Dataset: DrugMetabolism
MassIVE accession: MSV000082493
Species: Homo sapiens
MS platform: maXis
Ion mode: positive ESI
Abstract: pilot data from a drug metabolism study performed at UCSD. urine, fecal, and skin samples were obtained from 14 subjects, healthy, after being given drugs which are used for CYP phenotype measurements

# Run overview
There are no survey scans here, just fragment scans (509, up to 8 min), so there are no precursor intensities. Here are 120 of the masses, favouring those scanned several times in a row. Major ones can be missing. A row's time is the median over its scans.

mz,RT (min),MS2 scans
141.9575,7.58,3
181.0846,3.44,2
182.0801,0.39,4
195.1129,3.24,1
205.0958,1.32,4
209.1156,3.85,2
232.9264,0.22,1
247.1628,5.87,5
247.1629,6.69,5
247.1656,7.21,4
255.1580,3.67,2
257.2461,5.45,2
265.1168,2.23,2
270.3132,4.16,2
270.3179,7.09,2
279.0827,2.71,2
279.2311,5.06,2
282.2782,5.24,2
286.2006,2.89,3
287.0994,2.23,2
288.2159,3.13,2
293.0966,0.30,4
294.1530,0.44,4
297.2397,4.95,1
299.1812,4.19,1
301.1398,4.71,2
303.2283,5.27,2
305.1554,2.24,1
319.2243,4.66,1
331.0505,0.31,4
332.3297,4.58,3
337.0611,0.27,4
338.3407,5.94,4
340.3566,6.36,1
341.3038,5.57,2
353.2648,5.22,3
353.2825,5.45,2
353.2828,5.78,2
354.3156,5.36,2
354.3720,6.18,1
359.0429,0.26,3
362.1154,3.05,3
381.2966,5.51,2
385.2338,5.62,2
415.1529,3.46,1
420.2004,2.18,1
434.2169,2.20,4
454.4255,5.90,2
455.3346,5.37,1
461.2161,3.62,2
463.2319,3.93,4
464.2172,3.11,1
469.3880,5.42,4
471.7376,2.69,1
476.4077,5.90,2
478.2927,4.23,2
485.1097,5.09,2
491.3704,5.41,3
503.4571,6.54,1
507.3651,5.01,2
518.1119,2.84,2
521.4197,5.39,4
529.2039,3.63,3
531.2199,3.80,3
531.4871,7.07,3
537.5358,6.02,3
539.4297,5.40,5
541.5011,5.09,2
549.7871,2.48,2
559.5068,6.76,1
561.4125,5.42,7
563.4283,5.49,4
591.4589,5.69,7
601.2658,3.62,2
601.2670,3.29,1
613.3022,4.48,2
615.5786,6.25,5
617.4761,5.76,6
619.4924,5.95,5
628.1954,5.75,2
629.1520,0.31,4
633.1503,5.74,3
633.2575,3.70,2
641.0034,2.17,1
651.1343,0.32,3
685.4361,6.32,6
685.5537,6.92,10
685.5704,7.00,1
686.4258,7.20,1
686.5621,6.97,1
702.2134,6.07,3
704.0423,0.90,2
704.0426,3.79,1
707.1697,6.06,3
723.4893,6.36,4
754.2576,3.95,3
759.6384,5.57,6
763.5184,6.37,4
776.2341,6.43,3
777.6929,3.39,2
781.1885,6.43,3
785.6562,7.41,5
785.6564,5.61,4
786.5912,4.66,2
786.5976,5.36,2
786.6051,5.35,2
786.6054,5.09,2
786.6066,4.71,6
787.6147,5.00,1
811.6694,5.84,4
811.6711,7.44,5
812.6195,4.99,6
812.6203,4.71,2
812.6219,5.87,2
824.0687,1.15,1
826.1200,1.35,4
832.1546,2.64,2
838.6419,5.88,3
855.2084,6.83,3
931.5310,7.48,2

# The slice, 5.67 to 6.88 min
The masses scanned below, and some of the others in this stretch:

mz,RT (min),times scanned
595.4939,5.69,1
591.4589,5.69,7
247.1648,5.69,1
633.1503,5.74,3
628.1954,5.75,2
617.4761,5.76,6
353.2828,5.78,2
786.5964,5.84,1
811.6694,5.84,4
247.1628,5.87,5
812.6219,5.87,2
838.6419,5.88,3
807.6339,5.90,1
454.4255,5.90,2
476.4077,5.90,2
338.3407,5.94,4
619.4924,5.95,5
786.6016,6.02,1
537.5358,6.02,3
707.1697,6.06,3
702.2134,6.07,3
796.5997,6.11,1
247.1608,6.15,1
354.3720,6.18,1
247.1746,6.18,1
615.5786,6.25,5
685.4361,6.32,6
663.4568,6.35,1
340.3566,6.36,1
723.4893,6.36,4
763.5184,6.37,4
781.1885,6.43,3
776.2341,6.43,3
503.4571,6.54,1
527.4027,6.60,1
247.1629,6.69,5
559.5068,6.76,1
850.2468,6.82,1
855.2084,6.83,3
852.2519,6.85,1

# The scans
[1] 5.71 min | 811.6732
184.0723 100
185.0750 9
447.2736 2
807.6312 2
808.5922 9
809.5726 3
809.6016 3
[M+H]+ of SM 42:3;O2, C47H91N2O6P.
Assigned peaks:
m/z 184.0723 C5H15NO4P+

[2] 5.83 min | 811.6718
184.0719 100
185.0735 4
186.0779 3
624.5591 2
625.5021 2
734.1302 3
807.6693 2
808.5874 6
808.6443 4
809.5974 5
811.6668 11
Lipid: SM 42:3;O2 (C47H91N2O6P, [M+H]+). Only the total of carbons and double bonds is known.
Assigned peaks:
m/z 811.6668 C47H92N2O6P+ precursor
m/z 184.0719 C5H15NO4P+

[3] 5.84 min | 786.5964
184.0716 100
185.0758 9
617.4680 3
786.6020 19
Fragments are those of a phosphatidylcholine. Mass fits PC 36:2, C44H84NO8P, as [M+H]+.
Assigned peaks:
m/z 786.6020 C44H85NO8P+ precursor
m/z 184.0716 C5H15NO4P+

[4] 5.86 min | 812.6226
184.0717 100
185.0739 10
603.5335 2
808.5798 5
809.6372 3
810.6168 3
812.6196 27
[M+H]+ of PC 38:3, C46H86NO8P.
Assigned peaks:
m/z 812.6196 C46H87NO8P+ precursor
m/z 184.0717 C5H15NO4P+

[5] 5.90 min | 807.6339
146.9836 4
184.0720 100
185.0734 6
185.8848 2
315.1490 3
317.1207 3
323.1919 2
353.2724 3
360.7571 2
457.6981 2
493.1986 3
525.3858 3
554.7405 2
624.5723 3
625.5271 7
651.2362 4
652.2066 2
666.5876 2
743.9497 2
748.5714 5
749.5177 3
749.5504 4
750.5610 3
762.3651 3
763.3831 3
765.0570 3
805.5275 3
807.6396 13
C47H88N2O6P+; most likely C47H87N2O6P as [M+H]+. No structure assigned. Likely class: Sphingolipids.
Assigned peaks:
m/z 807.6396 C47H88N2O6P+ precursor
m/z 184.0720 C5H15NO4P+
m/z 146.9836 C4H4O4P+

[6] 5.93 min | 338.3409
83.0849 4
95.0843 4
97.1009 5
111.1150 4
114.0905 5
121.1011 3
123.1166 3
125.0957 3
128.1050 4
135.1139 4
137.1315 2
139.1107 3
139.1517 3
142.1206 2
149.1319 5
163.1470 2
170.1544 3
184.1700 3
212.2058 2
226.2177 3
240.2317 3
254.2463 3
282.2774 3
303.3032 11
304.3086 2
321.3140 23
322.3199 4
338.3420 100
FA 22:1 amide, C22H43NO, [M+H]+ (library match). Compound class: fatty acid amide.
Assigned peaks:
m/z 338.3420 C22H44NO+ precursor
m/z 321.3140 C22H41O+ loss of NH3
m/z 303.3032 C22H39+ loss of H2O + NH3
m/z 282.2774 C18H36NO+ loss of C4H8
m/z 254.2463 C16H32NO+ loss of C6H12
m/z 240.2317 C15H30NO+ loss of C7H14
m/z 226.2177 C14H28NO+ loss of C8H16
m/z 184.1700 C11H22NO+ loss of C11H22
m/z 170.1544 C10H20NO+ loss of C12H24
m/z 163.1470 C12H19+
m/z 149.1319 C11H17+
m/z 142.1206 C8H16NO+ loss of C14H28
m/z 139.1107 C9H15O+ loss of C13H29N
m/z 137.1315 C10H17+
m/z 128.1050 C7H14NO+
m/z 125.0957 C8H13O+
m/z 123.1166 C9H15+
m/z 121.1011 C9H13+
m/z 114.0905 C6H12NO+
m/z 111.1150 C8H15+
m/z 97.1009 C7H13+
m/z 95.0843 C7H11+
m/z 83.0849 C6H11+

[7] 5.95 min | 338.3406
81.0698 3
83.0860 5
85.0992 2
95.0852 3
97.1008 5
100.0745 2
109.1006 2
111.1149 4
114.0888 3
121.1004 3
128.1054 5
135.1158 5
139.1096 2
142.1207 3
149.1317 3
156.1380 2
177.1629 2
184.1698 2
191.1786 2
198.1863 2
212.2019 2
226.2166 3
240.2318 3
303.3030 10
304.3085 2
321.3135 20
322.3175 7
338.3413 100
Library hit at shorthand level: FA 22:1 amide | C22H43NO | [M+H]+. Compound class: fatty acid amide.
Assigned peaks:
m/z 338.3413 C22H44NO+ precursor
m/z 321.3135 C22H41O+ loss of NH3
m/z 303.3030 C22H39+ loss of H2O + NH3
m/z 240.2318 C15H30NO+ loss of C7H14
m/z 226.2166 C14H28NO+ loss of C8H16
m/z 212.2019 C13H26NO+ loss of C9H18
m/z 198.1863 C12H24NO+ loss of C10H20
m/z 184.1698 C11H22NO+ loss of C11H22
m/z 177.1629 C13H21+
m/z 156.1380 C9H18NO+ loss of C13H26
m/z 149.1317 C11H17+
m/z 142.1207 C8H16NO+ loss of C14H28
m/z 139.1096 C9H15O+ loss of C13H29N
m/z 135.1158 C10H15+
m/z 128.1054 C7H14NO+
m/z 121.1004 C9H13+
m/z 111.1149 C8H15+
m/z 109.1006 C8H13+
m/z 100.0745 C5H10NO+
m/z 97.1008 C7H13+
m/z 95.0852 C7H11+
m/z 85.0992 C6H13+
m/z 83.0860 C6H11+
m/z 81.0698 C6H9+

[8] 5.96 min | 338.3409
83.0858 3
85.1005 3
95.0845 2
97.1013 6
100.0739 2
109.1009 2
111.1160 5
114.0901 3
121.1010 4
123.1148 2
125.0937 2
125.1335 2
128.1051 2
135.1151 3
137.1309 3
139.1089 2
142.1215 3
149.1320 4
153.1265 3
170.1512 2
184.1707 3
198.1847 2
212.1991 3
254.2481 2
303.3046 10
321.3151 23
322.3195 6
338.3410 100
Lipid FA 22:1 amide (C22H43NO, [M+H]+), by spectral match. (fatty acid amide).
Assigned peaks:
m/z 338.3410 C22H44NO+ precursor
m/z 321.3151 C22H41O+ loss of NH3
m/z 303.3046 C22H39+ loss of H2O + NH3
m/z 254.2481 C16H32NO+ loss of C6H12
m/z 212.1991 C13H26NO+ loss of C9H18
m/z 198.1847 C12H24NO+ loss of C10H20
m/z 184.1707 C11H22NO+ loss of C11H22
m/z 153.1265 C10H17O+ loss of C12H27N
m/z 149.1320 C11H17+
m/z 142.1215 C8H16NO+ loss of C14H28
m/z 137.1309 C10H17+
m/z 135.1151 C10H15+
m/z 128.1051 C7H14NO+
m/z 125.1335 C9H17+
m/z 123.1148 C9H15+
m/z 121.1010 C9H13+
m/z 114.0901 C6H12NO+
m/z 111.1160 C8H15+
m/z 109.1009 C8H13+
m/z 100.0739 C5H10NO+
m/z 97.1013 C7H13+
m/z 95.0845 C7H11+
m/z 85.1005 C6H13+
m/z 83.0858 C6H11+

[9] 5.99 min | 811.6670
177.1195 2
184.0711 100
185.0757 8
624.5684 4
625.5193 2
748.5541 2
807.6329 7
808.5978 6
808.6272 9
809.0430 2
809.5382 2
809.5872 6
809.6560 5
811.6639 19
SM 42:3;O2, C47H91N2O6P, [M+H]+; sphingomyelin by its class-specific fragments. Only the total of carbons and double bonds is known.
Assigned peaks:
m/z 811.6639 C47H92N2O6P+ precursor
m/z 184.0711 C5H15NO4P+

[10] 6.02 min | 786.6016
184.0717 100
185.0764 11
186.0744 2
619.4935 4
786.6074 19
PC 36:2, C44H84NO8P, [M+H]+; phosphatidylcholine by its class-specific fragments. Only the total of carbons and double bonds is known.
Assigned peaks:
m/z 184.0717 C5H15NO4P+

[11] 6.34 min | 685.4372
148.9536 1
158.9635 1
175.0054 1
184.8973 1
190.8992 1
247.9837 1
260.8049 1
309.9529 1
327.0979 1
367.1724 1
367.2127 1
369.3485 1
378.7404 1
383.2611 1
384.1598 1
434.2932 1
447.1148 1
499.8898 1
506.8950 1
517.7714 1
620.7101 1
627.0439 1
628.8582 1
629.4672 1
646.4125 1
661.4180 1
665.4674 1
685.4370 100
Ion formula C42H63NaO4P+; adduct and structure open. Another ion of the same compound would help confirm this.

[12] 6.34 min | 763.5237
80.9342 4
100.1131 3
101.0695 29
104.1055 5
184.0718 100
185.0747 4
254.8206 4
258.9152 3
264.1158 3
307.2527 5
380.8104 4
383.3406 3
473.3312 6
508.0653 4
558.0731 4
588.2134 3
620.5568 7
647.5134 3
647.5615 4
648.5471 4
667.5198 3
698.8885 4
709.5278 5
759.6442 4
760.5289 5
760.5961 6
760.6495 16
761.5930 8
A weak lead: PS 33:2, C39H72NO10P, [M+NH4]+.
Assigned peaks:
m/z 473.3312 C21H50N2O7P+
m/z 184.0718 C5H15NO4P+
m/z 104.1055 C5H14NO+
m/z 101.0695 C4H9N2O+

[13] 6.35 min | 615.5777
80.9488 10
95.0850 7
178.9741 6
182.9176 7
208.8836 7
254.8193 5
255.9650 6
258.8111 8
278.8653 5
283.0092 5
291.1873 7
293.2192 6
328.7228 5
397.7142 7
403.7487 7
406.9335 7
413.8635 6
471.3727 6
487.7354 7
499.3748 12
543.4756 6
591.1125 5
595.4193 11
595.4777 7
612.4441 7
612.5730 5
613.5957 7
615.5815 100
Ion formula probably C38H76N2NaO2+. Another ion of the same compound would help confirm this.

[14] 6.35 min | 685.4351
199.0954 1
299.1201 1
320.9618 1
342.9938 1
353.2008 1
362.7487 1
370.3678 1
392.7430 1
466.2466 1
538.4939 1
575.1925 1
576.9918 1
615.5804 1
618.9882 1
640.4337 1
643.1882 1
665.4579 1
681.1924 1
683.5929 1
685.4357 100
Ion formula C42H63NaO4P+; adduct and structure open. Another ion of the same compound would help confirm this.

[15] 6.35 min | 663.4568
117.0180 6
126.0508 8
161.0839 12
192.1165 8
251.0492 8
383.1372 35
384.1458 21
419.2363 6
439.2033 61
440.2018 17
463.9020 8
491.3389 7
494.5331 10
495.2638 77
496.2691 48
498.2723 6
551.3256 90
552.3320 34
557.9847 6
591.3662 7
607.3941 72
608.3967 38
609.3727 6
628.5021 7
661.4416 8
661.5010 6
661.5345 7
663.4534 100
[M+H]+ of C42H63O4P. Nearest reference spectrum Tris(2,4-di-tert-butylphenyl)phosphate, CC(C)(C)c1ccc(OP(=O)(Oc2ccc(C(C)(C)C)cc2C(C)(C)C)Oc2ccc(C(C)(C)C)cc2C(C)(C)C)c(C(C)(C)C)c1; the fit is partial, so an isomer is as likely. Belongs to Organic acids and derivatives > Organic phosphoric acids and derivatives.
Assigned peaks:
m/z 663.4534 C42H64O4P+ precursor
m/z 607.3941 C38H56O4P+ loss of C4H8
m/z 551.3256 C34H48O4P+ loss of C8H16
m/z 495.2638 C30H40O4P+ loss of C12H24
m/z 439.2033 C26H32O4P+
m/z 383.1372 C22H24O4P+

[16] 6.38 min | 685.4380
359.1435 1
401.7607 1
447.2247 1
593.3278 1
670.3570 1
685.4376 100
Comes out with scan 15, and together they fit one molecule, C42H63O4P, as [M+H]+ there and [M+Na]+ here. That would make the ion C42H63NaO4P+.

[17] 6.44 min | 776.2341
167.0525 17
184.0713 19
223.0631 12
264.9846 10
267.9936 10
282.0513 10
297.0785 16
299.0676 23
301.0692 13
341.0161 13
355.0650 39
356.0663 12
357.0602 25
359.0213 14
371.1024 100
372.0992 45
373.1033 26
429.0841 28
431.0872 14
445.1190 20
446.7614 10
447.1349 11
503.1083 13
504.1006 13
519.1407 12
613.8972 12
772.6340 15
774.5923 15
Reads as siloxane background ion. This scan alone may not settle the call.

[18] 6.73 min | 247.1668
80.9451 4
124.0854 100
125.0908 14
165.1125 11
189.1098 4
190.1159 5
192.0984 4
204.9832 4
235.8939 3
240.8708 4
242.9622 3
Ion formula probably C12H19N6+. This scan alone may not settle the call.
Assigned peaks:
m/z 165.1125 C8H13N4+ loss of C4H6N2
m/z 124.0854 C6H10N3+ loss of C6H9N3

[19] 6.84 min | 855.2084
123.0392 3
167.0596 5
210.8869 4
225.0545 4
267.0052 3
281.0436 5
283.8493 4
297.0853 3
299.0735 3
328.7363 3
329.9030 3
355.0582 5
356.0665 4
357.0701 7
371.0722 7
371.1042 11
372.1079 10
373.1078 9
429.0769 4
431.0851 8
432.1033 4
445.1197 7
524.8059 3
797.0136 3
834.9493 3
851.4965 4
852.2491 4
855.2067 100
Ion formula probably C42H40NaO18+. This scan alone may not settle the call.
Assigned peaks:
m/z 855.2067 C42H40NaO18+ precursor
m/z 297.0853 C19H14NaO2+
m/z 225.0545 C14H9O3+

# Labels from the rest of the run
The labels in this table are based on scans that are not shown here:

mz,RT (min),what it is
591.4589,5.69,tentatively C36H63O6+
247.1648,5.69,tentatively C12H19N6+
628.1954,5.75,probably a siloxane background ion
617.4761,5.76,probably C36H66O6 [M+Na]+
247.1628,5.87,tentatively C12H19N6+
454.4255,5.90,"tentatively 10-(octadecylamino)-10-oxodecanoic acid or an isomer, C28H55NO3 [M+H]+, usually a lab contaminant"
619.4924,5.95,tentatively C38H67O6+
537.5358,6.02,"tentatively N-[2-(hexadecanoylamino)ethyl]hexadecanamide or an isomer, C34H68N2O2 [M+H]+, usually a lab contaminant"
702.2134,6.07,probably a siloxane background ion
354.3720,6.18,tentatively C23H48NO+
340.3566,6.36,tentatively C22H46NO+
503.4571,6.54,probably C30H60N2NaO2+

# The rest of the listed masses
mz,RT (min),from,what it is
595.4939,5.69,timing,probably [M+H]+ of the molecule that gives 617.4761 (C36H66O6)
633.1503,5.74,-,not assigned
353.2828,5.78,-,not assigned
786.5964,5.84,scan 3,"PC 36:2, C44H84NO8P [M+H]+"
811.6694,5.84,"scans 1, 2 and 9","SM 42:3;O2, C47H91N2O6P [M+H]+"
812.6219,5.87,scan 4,"PC 38:3, C46H86NO8P [M+H]+"
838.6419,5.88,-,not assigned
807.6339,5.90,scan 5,probably C47H87N2O6P [M+H]+
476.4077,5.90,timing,"probably [M+Na]+ of the molecule that gives 454.4255 (tentatively 10-(octadecylamino)-10-oxodecanoic acid or an isomer), usually a lab contaminant"
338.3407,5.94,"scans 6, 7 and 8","putatively FA 22:1 amide, C22H43NO [M+H]+, usually a lab contaminant"
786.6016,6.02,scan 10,"PC 36:2, C44H84NO8P [M+H]+"
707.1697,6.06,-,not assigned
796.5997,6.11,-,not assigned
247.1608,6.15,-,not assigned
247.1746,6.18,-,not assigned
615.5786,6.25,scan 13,tentatively C38H76N2NaO2+
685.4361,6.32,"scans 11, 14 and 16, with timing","probably [M+Na]+ of the molecule that gives 663.4568 (tentatively Tris(2,4-di-tert-butylphenyl)phosphate or an isomer), usually a lab contaminant"
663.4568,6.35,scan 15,"tentatively Tris(2,4-di-tert-butylphenyl)phosphate or an isomer, C42H63O4P [M+H]+, usually a lab contaminant"
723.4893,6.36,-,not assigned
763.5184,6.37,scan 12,"tentatively PS 33:2, C39H72NO10P [M+NH4]+"
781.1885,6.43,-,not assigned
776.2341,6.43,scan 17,probably a siloxane background ion
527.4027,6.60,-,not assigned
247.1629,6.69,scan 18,tentatively C12H19N6+
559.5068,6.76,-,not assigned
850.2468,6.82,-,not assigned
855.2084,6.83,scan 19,tentatively C42H40NaO18+
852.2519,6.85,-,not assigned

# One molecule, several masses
- At 5.76 min, 2 masses probably come from one molecule, C36H66O6: 617.4761 [M+Na]+ and 595.4939 [M+H]+.
- At 5.90 min, 2 masses probably come from one molecule, tentatively 10-(octadecylamino)-10-oxodecanoic acid or an isomer (C28H55NO3), usually a lab contaminant: 454.4255 [M+H]+ and 476.4077 [M+Na]+.
- At 6.35 min, 2 masses probably come from one molecule, tentatively Tris(2,4-di-tert-butylphenyl)phosphate or an isomer (C42H63O4P), usually a lab contaminant: 663.4568 [M+H]+ and 685.4361 [M+Na]+.